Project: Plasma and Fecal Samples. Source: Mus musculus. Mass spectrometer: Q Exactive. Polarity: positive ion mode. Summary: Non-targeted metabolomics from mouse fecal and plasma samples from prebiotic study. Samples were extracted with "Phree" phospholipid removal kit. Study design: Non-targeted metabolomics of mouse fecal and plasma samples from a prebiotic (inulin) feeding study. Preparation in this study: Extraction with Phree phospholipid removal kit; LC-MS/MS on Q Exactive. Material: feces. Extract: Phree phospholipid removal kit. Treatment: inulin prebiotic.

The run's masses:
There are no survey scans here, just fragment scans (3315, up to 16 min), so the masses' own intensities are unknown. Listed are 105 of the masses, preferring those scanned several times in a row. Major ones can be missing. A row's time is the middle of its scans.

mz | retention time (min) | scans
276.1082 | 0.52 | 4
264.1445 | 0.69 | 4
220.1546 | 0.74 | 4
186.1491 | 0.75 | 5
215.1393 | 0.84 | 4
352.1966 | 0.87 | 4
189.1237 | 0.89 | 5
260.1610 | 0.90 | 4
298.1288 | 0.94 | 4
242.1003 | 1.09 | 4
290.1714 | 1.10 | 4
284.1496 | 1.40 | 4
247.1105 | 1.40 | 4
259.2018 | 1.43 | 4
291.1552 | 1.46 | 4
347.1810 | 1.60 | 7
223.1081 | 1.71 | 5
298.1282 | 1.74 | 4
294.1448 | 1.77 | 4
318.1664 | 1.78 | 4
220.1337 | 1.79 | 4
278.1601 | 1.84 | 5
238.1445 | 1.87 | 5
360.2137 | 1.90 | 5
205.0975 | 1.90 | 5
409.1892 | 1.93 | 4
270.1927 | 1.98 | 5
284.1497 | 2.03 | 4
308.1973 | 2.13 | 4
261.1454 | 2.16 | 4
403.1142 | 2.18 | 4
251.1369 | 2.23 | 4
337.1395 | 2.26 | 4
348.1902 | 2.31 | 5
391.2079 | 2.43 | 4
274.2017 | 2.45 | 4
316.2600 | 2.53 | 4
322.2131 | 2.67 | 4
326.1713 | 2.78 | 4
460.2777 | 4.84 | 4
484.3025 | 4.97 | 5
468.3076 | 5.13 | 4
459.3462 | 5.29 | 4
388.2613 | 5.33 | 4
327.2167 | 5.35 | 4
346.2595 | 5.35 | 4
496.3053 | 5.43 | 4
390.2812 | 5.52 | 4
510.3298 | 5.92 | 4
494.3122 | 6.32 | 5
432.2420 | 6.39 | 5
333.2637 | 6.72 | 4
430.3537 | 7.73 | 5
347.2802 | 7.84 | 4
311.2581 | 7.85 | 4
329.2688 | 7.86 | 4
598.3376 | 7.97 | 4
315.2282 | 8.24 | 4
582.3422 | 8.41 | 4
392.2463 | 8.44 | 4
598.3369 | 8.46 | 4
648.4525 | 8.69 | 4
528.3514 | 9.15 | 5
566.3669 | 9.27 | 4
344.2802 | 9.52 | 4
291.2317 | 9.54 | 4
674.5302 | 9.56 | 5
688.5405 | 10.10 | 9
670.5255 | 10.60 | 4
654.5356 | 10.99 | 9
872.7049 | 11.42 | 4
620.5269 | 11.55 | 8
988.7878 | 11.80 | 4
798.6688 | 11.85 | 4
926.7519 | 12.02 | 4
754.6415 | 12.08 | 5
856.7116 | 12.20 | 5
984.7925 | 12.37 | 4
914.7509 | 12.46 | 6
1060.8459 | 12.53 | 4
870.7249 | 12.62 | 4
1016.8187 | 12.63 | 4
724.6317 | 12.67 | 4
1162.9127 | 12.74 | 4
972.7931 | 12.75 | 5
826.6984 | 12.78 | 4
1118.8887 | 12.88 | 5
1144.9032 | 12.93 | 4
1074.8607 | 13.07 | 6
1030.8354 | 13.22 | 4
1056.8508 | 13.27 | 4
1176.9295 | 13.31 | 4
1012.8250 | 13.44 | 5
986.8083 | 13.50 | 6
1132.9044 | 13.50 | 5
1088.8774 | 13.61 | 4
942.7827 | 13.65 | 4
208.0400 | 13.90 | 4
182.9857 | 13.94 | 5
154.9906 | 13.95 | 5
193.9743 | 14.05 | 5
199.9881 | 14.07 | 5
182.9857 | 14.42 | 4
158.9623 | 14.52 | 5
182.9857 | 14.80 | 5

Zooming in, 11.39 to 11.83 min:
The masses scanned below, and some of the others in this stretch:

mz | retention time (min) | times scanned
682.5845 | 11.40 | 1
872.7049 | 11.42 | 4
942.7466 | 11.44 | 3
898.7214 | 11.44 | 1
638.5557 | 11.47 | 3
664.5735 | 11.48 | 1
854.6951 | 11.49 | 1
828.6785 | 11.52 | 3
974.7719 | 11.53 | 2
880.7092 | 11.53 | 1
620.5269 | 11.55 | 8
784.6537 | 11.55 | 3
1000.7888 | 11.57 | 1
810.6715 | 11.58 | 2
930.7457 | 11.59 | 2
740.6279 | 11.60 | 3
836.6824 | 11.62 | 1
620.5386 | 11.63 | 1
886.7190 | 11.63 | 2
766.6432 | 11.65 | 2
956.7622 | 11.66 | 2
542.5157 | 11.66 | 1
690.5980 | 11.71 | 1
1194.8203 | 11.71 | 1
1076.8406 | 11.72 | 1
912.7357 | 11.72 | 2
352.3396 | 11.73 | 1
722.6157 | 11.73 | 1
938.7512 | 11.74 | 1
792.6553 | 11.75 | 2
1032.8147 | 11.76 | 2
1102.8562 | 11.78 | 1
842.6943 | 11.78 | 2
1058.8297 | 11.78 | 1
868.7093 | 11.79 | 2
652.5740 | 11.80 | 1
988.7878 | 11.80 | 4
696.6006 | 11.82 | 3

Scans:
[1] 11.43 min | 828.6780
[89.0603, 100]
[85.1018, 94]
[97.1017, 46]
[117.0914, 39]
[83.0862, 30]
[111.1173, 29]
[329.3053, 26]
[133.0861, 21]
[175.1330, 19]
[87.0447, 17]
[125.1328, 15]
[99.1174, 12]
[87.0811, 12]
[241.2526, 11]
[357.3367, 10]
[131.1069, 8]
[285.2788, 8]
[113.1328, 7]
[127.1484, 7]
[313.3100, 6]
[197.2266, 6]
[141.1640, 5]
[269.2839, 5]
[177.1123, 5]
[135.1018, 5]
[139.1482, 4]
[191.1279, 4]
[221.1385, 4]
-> C44H94NO12+; most likely C44H90O12 as [M+NH4]+. No structure assigned.
Peaks: 83.0862: C6H11+ | 85.1018: C6H13+ | 87.0447: C4H7O2+ | 87.0811: C5H11O+ | 97.1017: C7H13+ | 99.1174: C7H15+ | 111.1173: C8H15+ | 113.1328: C8H17+ | 117.0914: C6H13O2+ | 125.1328: C9H17+ | 127.1484: C9H19+ | 131.1069: C7H15O2+ | 135.1018: C6H15O3+ | 139.1482: C10H19+ | 141.1640: C10H21+ | 175.1330: C9H19O3+ | 191.1279: C9H19O4+ | 197.2266: C14H29+ | 241.2526: C16H33O+ | 269.2839: C18H37O+ | 285.2788: C18H37O2+ | 313.3100: C20H41O2+ | 329.3053: C20H41O3+ | 357.3367: C22H45O3+

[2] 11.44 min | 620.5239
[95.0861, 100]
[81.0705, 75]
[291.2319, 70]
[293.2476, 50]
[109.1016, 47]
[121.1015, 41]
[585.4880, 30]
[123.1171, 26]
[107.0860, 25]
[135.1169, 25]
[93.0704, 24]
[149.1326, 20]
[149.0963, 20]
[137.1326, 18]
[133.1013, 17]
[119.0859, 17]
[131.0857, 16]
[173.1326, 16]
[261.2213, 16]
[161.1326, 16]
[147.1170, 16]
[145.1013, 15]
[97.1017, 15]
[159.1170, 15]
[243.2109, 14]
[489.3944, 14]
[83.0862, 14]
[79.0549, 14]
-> Ion formula probably C38H70NO5+.
Peaks: 79.0549: C6H7+ | 81.0705: C6H9+ | 83.0862: C6H11+ | 93.0704: C7H9+ | 95.0861: C7H11+ | 97.1017: C7H13+ | 107.0860: C8H11+ | 109.1016: C8H13+ | 119.0859: C9H11+ | 121.1015: C9H13+ | 123.1171: C9H15+ | 131.0857: C10H11+ | 133.1013: C10H13+ | 135.1169: C10H15+ | 137.1326: C10H17+ | 145.1013: C11H13+ | 147.1170: C11H15+ | 149.0963: C10H13O+ | 149.1326: C11H17+ | 159.1170: C12H15+ | 161.1326: C12H17+ | 173.1326: C13H17+ | 243.2109: C18H27+ | 261.2213: C18H29O+ | 291.2319: C19H31O2+ | 293.2476: C19H33O2+ | 489.3944: C31H53O4+ | 585.4880: C38H65O4+

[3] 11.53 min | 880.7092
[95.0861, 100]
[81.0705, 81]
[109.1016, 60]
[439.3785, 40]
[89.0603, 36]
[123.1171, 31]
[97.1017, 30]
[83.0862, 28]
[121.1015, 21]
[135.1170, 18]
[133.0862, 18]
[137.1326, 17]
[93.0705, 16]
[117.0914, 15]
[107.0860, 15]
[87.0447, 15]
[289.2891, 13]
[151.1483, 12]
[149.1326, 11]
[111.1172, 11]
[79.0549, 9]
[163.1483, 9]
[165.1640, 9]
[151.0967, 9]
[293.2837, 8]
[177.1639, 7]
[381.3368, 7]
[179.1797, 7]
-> Small ions: 165.1640 C12H21+, 163.1483 C12H19+, 151.1483 C11H19+, 149.1326 C11H17+, 137.1326 C10H17+, 135.1170 C10H15+, 133.0862 C6H13O3+, 123.1171 C9H15+, 121.1015 C9H13+, 117.0914 C6H13O2+, 111.1172 C8H15+, 109.1016 C8H13+, 107.0860 C8H11+, 97.1017 C7H13+, 95.0861 C7H11+, 93.0705 C7H9+, 89.0603 C4H9O2+, 87.0447 C4H7O2+, 83.0862 C6H11+, 81.0705 C6H9+, 79.0549 C6H7+. Often a marker: 133.0862 (polyethylene glycol unit), 89.0603 (polyethylene glycol unit); isomers are possible.

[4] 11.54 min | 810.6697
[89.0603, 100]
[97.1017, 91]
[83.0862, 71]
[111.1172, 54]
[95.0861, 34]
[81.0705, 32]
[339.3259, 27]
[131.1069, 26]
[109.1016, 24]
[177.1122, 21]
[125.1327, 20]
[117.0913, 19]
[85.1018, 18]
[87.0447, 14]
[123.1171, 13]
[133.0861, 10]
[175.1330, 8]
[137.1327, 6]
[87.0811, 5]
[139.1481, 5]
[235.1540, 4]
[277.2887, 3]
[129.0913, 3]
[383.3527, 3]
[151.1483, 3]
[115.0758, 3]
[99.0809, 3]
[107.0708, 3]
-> Small ions: 137.1327 C10H17+, 133.0861 C6H13O3+, 131.1069 C7H15O2+, 125.1327 C9H17+, 123.1171 C9H15+, 117.0913 C6H13O2+, 111.1172 C8H15+, 109.1016 C8H13+, 97.1017 C7H13+, 95.0861 C7H11+, 89.0603 C4H9O2+, 87.0811 C5H11O+, 87.0447 C4H7O2+, 85.1018 C6H13+, 83.0862 C6H11+, 81.0705 C6H9+. Often a marker: 89.0603 (polyethylene glycol unit); isomers are possible.

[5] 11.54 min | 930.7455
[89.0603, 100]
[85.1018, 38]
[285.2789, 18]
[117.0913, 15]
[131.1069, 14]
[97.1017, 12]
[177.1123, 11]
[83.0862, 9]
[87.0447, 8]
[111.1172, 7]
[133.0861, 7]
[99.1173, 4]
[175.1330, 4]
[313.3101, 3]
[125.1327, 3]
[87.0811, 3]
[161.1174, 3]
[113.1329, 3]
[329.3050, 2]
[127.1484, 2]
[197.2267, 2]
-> Ion formula probably C49H104NO14+.
Peaks: 83.0862: C6H11+ | 85.1018: C6H13+ | 87.0447: C4H7O2+ | 97.1017: C7H13+ | 111.1172: C8H15+ | 117.0913: C6H13O2+ | 131.1069: C7H15O2+ | 285.2789: C18H37O2+

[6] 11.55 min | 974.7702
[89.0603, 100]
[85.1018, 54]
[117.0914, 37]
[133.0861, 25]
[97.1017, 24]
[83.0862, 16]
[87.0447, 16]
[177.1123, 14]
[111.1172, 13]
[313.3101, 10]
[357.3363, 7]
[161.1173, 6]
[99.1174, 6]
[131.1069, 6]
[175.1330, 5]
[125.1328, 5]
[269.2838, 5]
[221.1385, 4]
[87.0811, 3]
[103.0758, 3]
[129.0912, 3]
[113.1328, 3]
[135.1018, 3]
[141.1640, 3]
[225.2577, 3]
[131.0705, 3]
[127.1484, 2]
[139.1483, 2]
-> Small ions: 133.0861 C6H13O3+, 131.1069 C7H15O2+, 125.1328 C9H17+, 117.0914 C6H13O2+, 111.1172 C8H15+, 99.1174 C7H15+, 97.1017 C7H13+, 89.0603 C4H9O2+, 87.0447 C4H7O2+, 85.1018 C6H13+, 83.0862 C6H11+. Often a marker: 133.0861 (polyethylene glycol unit), 89.0603 (polyethylene glycol unit); isomers are possible.

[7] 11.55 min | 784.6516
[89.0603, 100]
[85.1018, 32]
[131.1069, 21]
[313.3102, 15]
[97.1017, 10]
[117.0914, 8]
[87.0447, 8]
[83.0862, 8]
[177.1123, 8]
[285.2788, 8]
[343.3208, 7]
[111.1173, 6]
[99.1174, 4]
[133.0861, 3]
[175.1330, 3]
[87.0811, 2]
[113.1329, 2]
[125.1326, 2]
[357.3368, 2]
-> Ion formula probably C42H90NO11+.
Peaks: 83.0862: C6H11+ | 85.1018: C6H13+ | 87.0447: C4H7O2+ | 97.1017: C7H13+ | 111.1173: C8H15+ | 117.0914: C6H13O2+ | 131.1069: C7H15O2+ | 285.2788: C18H37O2+ | 313.3102: C20H41O2+ | 343.3208: C21H43O3+

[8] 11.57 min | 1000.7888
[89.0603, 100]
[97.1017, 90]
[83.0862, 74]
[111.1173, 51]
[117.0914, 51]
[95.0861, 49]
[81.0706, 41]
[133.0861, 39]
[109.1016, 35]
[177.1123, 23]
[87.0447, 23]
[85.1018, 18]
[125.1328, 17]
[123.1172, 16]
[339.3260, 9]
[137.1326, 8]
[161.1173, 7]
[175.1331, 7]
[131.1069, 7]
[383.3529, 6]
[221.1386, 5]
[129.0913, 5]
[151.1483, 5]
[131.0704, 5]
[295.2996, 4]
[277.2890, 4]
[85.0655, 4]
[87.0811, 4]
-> Ion formula probably C53H110NO15+. This ion alone may not settle the call.
Peaks: 81.0706: C6H9+ | 83.0862: C6H11+ | 85.0655: C5H9O+ | 85.1018: C6H13+ | 87.0447: C4H7O2+ | 95.0861: C7H11+ | 97.1017: C7H13+ | 109.1016: C8H13+ | 111.1173: C8H15+ | 117.0914: C6H13O2+ | 123.1172: C9H15+ | 125.1328: C9H17+ | 129.0913: C7H13O2+ | 131.0704: C6H11O3+ | 131.1069: C7H15O2+ | 137.1326: C10H17+ | 151.1483: C11H19+ | 161.1173: C8H17O3+ | 175.1331: C9H19O3+ | 277.2890: C20H37+ | 295.2996: C20H39O+ | 339.3260: C22H43O2+ | 383.3529: C24H47O3+

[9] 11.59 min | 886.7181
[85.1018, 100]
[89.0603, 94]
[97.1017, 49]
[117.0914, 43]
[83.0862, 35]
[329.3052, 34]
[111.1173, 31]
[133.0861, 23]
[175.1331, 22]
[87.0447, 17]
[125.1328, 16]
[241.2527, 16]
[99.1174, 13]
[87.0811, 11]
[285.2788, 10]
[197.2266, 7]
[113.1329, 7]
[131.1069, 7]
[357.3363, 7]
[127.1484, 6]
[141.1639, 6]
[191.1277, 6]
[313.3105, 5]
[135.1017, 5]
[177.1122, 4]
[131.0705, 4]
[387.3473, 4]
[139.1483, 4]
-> [M+NH4]+ of C47H96O13; a weak lead is CCCCCCCCCCCCCCCCCCOCCOCCOCCOCCOCCOCCOCCOCCOCCOCCOCCOCCOCCCCC or something close to it. Class: Organooxygen compounds.
Peaks: 83.0862: C6H11+ | 85.1018: C6H13+ | 87.0447: C4H7O2+ | 87.0811: C5H11O+ | 97.1017: C7H13+ | 99.1174: C7H15+ | 111.1173: C8H15+ | 113.1329: C8H17+ | 117.0914: C6H13O2+ | 125.1328: C9H17+ | 127.1484: C9H19+ | 131.0705: C6H11O3+ | 131.1069: C7H15O2+ | 135.1017: C6H15O3+ | 139.1483: C10H19+ | 141.1639: C10H21+ | 175.1331: C9H19O3+ | 191.1277: C9H19O4+ | 197.2266: C14H29+ | 241.2527: C16H33O+ | 285.2788: C18H37O2+ | 313.3105: C20H41O2+ | 329.3052: C20H41O3+ | 357.3363: C22H45O3+ | 387.3473: C23H47O4+

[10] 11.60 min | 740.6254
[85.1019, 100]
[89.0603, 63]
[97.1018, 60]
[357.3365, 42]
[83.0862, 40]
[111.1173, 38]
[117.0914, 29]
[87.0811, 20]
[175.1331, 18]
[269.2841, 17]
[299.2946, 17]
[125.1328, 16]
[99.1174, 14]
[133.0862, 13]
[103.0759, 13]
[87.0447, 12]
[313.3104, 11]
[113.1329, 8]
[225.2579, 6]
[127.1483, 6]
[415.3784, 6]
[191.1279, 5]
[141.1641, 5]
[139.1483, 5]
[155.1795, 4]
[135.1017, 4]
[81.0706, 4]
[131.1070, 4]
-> C40H86NO10+; most likely C40H82O10 as [M+NH4]+. No structure assigned.
Peaks: 83.0862: C6H11+ | 85.1019: C6H13+ | 87.0447: C4H7O2+ | 87.0811: C5H11O+ | 97.1018: C7H13+ | 99.1174: C7H15+ | 103.0759: C5H11O2+ | 111.1173: C8H15+ | 113.1329: C8H17+ | 117.0914: C6H13O2+ | 125.1328: C9H17+ | 127.1483: C9H19+ | 135.1017: C6H15O3+ | 139.1483: C10H19+ | 141.1641: C10H21+ | 155.1795: C11H23+ | 175.1331: C9H19O3+ | 191.1279: C9H19O4+ | 225.2579: C16H33+ | 269.2841: C18H37O+ | 299.2946: C19H39O2+ | 313.3104: C20H41O2+ | 357.3365: C22H45O3+

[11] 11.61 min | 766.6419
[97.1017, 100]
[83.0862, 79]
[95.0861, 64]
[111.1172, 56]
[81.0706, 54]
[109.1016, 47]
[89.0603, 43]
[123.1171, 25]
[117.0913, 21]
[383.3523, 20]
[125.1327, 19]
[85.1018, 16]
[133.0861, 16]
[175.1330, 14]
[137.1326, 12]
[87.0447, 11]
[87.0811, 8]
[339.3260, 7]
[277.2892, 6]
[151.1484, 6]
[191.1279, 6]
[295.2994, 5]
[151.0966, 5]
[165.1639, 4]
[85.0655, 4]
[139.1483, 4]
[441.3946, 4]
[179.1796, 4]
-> Small ions: 151.1484 C11H19+, 137.1326 C10H17+, 133.0861 C6H13O3+, 125.1327 C9H17+, 123.1171 C9H15+, 117.0913 C6H13O2+, 111.1172 C8H15+, 109.1016 C8H13+, 97.1017 C7H13+, 95.0861 C7H11+, 89.0603 C4H9O2+, 87.0811 C5H11O+, 87.0447 C4H7O2+, 85.1018 C6H13+, 83.0862 C6H11+, 81.0706 C6H9+. Often a marker: 133.0861 (polyethylene glycol unit), 89.0603 (polyethylene glycol unit); isomers are possible.

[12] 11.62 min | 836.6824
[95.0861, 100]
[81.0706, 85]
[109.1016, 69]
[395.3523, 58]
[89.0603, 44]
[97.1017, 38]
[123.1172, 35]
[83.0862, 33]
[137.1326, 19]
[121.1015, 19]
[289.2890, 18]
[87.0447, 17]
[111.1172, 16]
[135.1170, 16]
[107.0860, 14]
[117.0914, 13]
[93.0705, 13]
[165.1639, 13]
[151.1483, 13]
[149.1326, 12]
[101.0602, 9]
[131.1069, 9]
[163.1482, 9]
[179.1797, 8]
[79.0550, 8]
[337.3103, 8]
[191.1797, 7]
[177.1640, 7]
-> Small ions: 165.1639 C12H21+, 163.1482 C12H19+, 151.1483 C11H19+, 149.1326 C11H17+, 137.1326 C10H17+, 135.1170 C10H15+, 131.1069 C7H15O2+, 123.1172 C9H15+, 121.1015 C9H13+, 117.0914 C6H13O2+, 111.1172 C8H15+, 109.1016 C8H13+, 107.0860 C8H11+, 101.0602 C5H9O2+, 97.1017 C7H13+, 95.0861 C7H11+, 93.0705 C7H9+, 89.0603 C4H9O2+, 87.0447 C4H7O2+, 83.0862 C6H11+, 81.0706 C6H9+, 79.0550 C6H7+. Often a marker: 89.0603 (polyethylene glycol unit); isomers are possible.

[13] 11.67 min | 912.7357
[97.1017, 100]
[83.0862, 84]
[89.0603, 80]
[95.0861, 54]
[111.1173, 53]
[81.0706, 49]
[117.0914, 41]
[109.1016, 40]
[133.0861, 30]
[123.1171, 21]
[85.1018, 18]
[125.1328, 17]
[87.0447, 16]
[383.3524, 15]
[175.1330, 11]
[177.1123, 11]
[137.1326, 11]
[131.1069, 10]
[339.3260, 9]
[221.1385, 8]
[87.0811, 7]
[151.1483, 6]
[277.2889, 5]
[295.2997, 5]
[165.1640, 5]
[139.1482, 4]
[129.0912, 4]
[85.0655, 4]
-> Ion formula probably C49H102NO13+. This ion alone may not settle the call.
Peaks: 81.0706: C6H9+ | 83.0862: C6H11+ | 85.0655: C5H9O+ | 85.1018: C6H13+ | 87.0447: C4H7O2+ | 87.0811: C5H11O+ | 95.0861: C7H11+ | 97.1017: C7H13+ | 109.1016: C8H13+ | 111.1173: C8H15+ | 117.0914: C6H13O2+ | 123.1171: C9H15+ | 125.1328: C9H17+ | 129.0912: C7H13O2+ | 131.1069: C7H15O2+ | 137.1326: C10H17+ | 139.1482: C10H19+ | 151.1483: C11H19+ | 165.1640: C12H21+ | 175.1330: C9H19O3+ | 277.2889: C20H37+ | 295.2997: C20H39O+ | 339.3260: C22H43O2+ | 383.3524: C24H47O3+

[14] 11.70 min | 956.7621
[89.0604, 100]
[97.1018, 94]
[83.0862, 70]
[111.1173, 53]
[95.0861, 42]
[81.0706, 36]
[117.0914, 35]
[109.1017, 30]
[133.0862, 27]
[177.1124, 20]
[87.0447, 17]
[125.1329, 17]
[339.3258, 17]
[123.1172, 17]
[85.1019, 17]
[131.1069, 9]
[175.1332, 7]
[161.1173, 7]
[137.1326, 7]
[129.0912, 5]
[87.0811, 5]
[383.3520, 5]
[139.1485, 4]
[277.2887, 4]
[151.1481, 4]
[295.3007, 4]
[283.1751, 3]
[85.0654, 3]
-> Ion formula probably C51H106NO14+.
Peaks: 81.0706: C6H9+ | 83.0862: C6H11+ | 85.1019: C6H13+ | 87.0447: C4H7O2+ | 87.0811: C5H11O+ | 95.0861: C7H11+ | 97.1018: C7H13+ | 109.1017: C8H13+ | 111.1173: C8H15+ | 117.0914: C6H13O2+ | 123.1172: C9H15+ | 125.1329: C9H17+ | 129.0912: C7H13O2+ | 131.1069: C7H15O2+ | 137.1326: C10H17+ | 139.1485: C10H19+ | 161.1173: C8H17O3+ | 175.1332: C9H19O3+ | 277.2887: C20H37+ | 339.3258: C22H43O2+ | 383.3520: C24H47O3+

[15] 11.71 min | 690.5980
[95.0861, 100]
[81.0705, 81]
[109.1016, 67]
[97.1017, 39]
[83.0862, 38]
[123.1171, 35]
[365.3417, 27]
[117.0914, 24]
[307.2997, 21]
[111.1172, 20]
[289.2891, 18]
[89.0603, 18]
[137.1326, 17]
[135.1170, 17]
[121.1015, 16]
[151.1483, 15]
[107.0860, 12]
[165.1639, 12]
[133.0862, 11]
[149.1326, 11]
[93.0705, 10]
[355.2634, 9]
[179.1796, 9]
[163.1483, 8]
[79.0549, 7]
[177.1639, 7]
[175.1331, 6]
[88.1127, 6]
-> Small ions: 165.1639 C12H21+, 163.1483 C12H19+, 151.1483 C11H19+, 149.1326 C11H17+, 137.1326 C10H17+, 135.1170 C10H15+, 133.0862 C6H13O3+, 123.1171 C9H15+, 121.1015 C9H13+, 117.0914 C6H13O2+, 111.1172 C8H15+, 109.1016 C8H13+, 107.0860 C8H11+, 97.1017 C7H13+, 95.0861 C7H11+, 93.0705 C7H9+, 89.0603 C4H9O2+, 88.1127 C5H14N+, 83.0862 C6H11+, 81.0705 C6H9+, 79.0549 C6H7+. Often a marker: 89.0603 (polyethylene glycol unit); isomers are possible.

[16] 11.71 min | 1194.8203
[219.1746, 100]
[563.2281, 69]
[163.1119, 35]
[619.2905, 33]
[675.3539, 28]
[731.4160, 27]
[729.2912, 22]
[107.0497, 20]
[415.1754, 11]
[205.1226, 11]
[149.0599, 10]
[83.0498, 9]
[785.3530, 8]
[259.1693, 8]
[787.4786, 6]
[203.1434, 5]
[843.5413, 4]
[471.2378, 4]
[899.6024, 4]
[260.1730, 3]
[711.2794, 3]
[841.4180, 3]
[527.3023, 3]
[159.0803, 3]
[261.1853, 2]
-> Likely Antioxidant 1010, CC(C)(C)c1cc(CCC(=O)OCC(COC(=O)CCc2cc(C(C)(C)C)c(O)c(C(C)(C)C)c2)(COC(=O)CCc2cc(C(C)(C)C)c(O)c(C(C)(C)C)c2)COC(=O)CCc2cc(C(C)(C)C)c(O)c(C(C)(C)C)c2)cc(C(C)(C)C)c1O (C73H108O12, [M+NH4]+).
Candidates for C73H108O12 [M+NH4]+, with the chance of each: Antioxidant 1010, CC(C)(C)c1cc(CCC(=O)OCC(COC(=O)CCc2cc(C(C)(C)C)c(O)c(C(C)(C)C)c2)(COC(=O)CCc2cc(C(C)(C)C)c(O)c(C(C)(C)C)c2)COC(=O)CCc2cc(C(C)(C)C)c(O)c(C(C)(C)C)c2)cc(C(C)(C)C)c1O (85%) | none of these (15%)
Peaks: 83.0498: C5H7O+ | 107.0497: C7H7O+ hydroxybenzyl | 149.0599: C9H9O2+ | 163.1119: C11H15O+ | 203.1434: C14H19O+ | 205.1226: C13H17O2+ | 219.1746: C15H23O+ (*Cc1cc(C(C)(C)C)c(O)c(C(C)(C)C)c1) | 259.1693: C17H23O2+ | 415.1754: C23H27O7+ | 675.3539: C40H51O9+ | 729.2912: C41H45O12+ | 731.4160: C44H59O9+ | 785.3530: C45H53O12+ | 787.4786: C48H67O9+ | 843.5413: C52H75O9+

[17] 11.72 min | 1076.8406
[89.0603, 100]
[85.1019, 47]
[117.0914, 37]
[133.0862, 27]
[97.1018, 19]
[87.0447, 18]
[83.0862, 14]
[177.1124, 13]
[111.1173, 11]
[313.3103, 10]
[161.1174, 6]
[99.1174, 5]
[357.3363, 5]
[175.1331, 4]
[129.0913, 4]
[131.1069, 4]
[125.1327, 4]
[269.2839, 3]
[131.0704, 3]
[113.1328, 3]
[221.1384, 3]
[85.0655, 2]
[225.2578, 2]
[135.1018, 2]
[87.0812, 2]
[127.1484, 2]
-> C56H118NO17+; most likely C56H114O17 as [M+NH4]+. No structure assigned.
Peaks: 83.0862: C6H11+ | 85.1019: C6H13+ | 87.0447: C4H7O2+ | 89.0603: C4H9O2+ | 97.1018: C7H13+ | 99.1174: C7H15+ | 111.1173: C8H15+ | 117.0914: C6H13O2+ | 129.0913: C7H13O2+ | 131.1069: C7H15O2+ | 133.0862: C6H13O3+ | 161.1174: C8H17O3+ | 175.1331: C9H19O3+ | 177.1124: C8H17O4+ | 313.3103: C20H41O2+ | 357.3363: C22H45O3+

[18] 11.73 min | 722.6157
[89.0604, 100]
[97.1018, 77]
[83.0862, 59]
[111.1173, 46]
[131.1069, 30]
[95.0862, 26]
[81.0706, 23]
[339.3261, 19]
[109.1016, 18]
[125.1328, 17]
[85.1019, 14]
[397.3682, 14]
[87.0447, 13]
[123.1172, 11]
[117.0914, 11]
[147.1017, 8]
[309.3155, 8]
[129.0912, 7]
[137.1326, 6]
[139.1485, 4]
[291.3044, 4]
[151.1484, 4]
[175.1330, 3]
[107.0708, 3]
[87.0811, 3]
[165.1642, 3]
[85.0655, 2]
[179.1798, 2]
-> Ion formula probably C40H84NO9+.
Peaks: 81.0706: C6H9+ | 83.0862: C6H11+ | 85.1019: C6H13+ | 87.0447: C4H7O2+ | 95.0862: C7H11+ | 97.1018: C7H13+ | 109.1016: C8H13+ | 111.1173: C8H15+ | 117.0914: C6H13O2+ | 123.1172: C9H15+ | 125.1328: C9H17+ | 129.0912: C7H13O2+ | 131.1069: C7H15O2+ | 137.1326: C10H17+ | 139.1485: C10H19+ | 147.1017: C7H15O3+ | 309.3155: C21H41O+ | 339.3261: C22H43O2+ | 397.3682: C25H49O3+

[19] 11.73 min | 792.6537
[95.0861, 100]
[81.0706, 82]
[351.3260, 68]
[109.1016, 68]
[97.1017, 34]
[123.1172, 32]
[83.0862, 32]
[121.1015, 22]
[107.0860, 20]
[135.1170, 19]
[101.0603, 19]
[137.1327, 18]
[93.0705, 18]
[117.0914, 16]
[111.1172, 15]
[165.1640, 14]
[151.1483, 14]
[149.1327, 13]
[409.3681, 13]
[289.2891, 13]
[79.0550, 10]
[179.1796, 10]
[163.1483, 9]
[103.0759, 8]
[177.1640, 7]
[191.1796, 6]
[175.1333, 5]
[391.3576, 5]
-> Small ions: 165.1640 C12H21+, 163.1483 C12H19+, 151.1483 C11H19+, 149.1327 C11H17+, 137.1327 C10H17+, 135.1170 C10H15+, 123.1172 C9H15+, 121.1015 C9H13+, 117.0914 C6H13O2+, 111.1172 C8H15+, 109.1016 C8H13+, 107.0860 C8H11+, 103.0759 C5H11O2+, 101.0603 C5H9O2+, 97.1017 C7H13+, 95.0861 C7H11+, 93.0705 C7H9+, 83.0862 C6H11+, 81.0706 C6H9+, 79.0550 C6H7+.

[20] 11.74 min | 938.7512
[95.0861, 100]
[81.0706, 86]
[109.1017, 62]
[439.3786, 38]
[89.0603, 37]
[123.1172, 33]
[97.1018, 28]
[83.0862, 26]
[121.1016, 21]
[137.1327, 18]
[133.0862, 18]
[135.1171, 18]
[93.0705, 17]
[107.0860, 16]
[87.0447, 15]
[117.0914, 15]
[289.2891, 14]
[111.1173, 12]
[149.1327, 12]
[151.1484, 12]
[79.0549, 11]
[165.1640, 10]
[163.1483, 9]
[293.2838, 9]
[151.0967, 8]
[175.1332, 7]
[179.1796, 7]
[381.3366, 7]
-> Small ions: 165.1640 C12H21+, 163.1483 C12H19+, 151.1484 C11H19+, 149.1327 C11H17+, 137.1327 C10H17+, 135.1171 C10H15+, 133.0862 C6H13O3+, 123.1172 C9H15+, 121.1016 C9H13+, 117.0914 C6H13O2+, 111.1173 C8H15+, 109.1017 C8H13+, 107.0860 C8H11+, 97.1018 C7H13+, 95.0861 C7H11+, 93.0705 C7H9+, 89.0603 C4H9O2+, 87.0447 C4H7O2+, 83.0862 C6H11+, 81.0706 C6H9+, 79.0549 C6H7+. Often a marker: 133.0862 (polyethylene glycol unit), 89.0603 (polyethylene glycol unit); isomers are possible.

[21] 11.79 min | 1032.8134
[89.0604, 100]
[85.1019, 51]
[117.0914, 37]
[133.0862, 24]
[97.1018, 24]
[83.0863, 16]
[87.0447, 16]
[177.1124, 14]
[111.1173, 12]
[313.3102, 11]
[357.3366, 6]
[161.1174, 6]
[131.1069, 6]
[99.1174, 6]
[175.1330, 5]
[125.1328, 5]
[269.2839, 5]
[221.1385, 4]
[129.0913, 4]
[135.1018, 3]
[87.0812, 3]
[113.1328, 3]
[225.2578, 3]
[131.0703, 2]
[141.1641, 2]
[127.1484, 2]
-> Ion formula probably C54H114NO16+.
Peaks: 83.0863: C6H11+ | 85.1019: C6H13+ | 87.0447: C4H7O2+ | 97.1018: C7H13+ | 99.1174: C7H15+ | 111.1173: C8H15+ | 117.0914: C6H13O2+ | 125.1328: C9H17+ | 131.1069: C7H15O2+ | 161.1174: C8H17O3+ | 175.1330: C9H19O3+ | 269.2839: C18H37O+ | 313.3102: C20H41O2+ | 357.3366: C22H45O3+

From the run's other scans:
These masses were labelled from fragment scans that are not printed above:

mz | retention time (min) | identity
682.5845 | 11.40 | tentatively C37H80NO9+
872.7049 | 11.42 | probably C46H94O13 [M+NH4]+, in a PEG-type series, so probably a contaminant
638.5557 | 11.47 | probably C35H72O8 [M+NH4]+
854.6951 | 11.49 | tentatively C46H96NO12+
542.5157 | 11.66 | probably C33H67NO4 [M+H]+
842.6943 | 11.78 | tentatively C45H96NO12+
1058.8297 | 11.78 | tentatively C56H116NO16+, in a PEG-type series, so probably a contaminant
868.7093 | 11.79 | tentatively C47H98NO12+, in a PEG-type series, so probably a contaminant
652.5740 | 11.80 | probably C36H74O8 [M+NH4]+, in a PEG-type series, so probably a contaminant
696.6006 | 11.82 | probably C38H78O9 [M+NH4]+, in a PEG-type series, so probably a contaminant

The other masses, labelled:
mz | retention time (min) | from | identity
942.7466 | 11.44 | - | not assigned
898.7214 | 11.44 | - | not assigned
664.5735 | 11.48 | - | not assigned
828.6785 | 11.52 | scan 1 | probably C44H90O12 [M+NH4]+, in a PEG-type series, so probably a contaminant
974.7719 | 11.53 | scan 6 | not assigned
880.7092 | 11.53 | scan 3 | not assigned
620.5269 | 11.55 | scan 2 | tentatively C38H70NO5+
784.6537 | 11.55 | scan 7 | tentatively C42H90NO11+, in a PEG-type series, so probably a contaminant
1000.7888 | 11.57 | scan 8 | tentatively C53H110NO15+, in a PEG-type series, so probably a contaminant
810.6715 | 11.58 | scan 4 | not assigned
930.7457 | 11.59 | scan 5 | tentatively C49H104NO14+
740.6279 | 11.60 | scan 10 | probably C40H82O10 [M+NH4]+, in a PEG-type series, so probably a contaminant
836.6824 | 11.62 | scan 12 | not assigned
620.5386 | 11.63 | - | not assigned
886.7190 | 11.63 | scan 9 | tentatively CCCCCCCCCCCCCCCCCCOCCOCCOCCOCCOCCOCCOCCOCCOCCOCCOCCOCCOCCCCC or an isomer, C47H96O13 [M+NH4]+, usually a lab contaminant
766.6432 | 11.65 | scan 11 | not assigned
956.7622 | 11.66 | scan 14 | tentatively C51H106NO14+, in a PEG-type series, so probably a contaminant
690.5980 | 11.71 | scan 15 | not assigned
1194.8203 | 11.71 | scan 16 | likely Antioxidant 1010, C73H108O12 [M+NH4]+, usually a lab contaminant
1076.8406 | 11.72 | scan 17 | probably C56H114O17 [M+NH4]+, in a PEG-type series, so probably a contaminant
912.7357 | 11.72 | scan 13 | tentatively C49H102NO13+, in a PEG-type series, so probably a contaminant
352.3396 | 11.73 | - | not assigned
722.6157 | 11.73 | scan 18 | tentatively C40H84NO9+
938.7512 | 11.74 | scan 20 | not assigned
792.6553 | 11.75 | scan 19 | not assigned
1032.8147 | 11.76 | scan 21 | tentatively C54H114NO16+, in a PEG-type series, so probably a contaminant
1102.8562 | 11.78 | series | probably an ethoxylated polymer, one of a series with steps of C2H4O
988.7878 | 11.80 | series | probably an ethoxylated polymer, one of a series with steps of C2H4O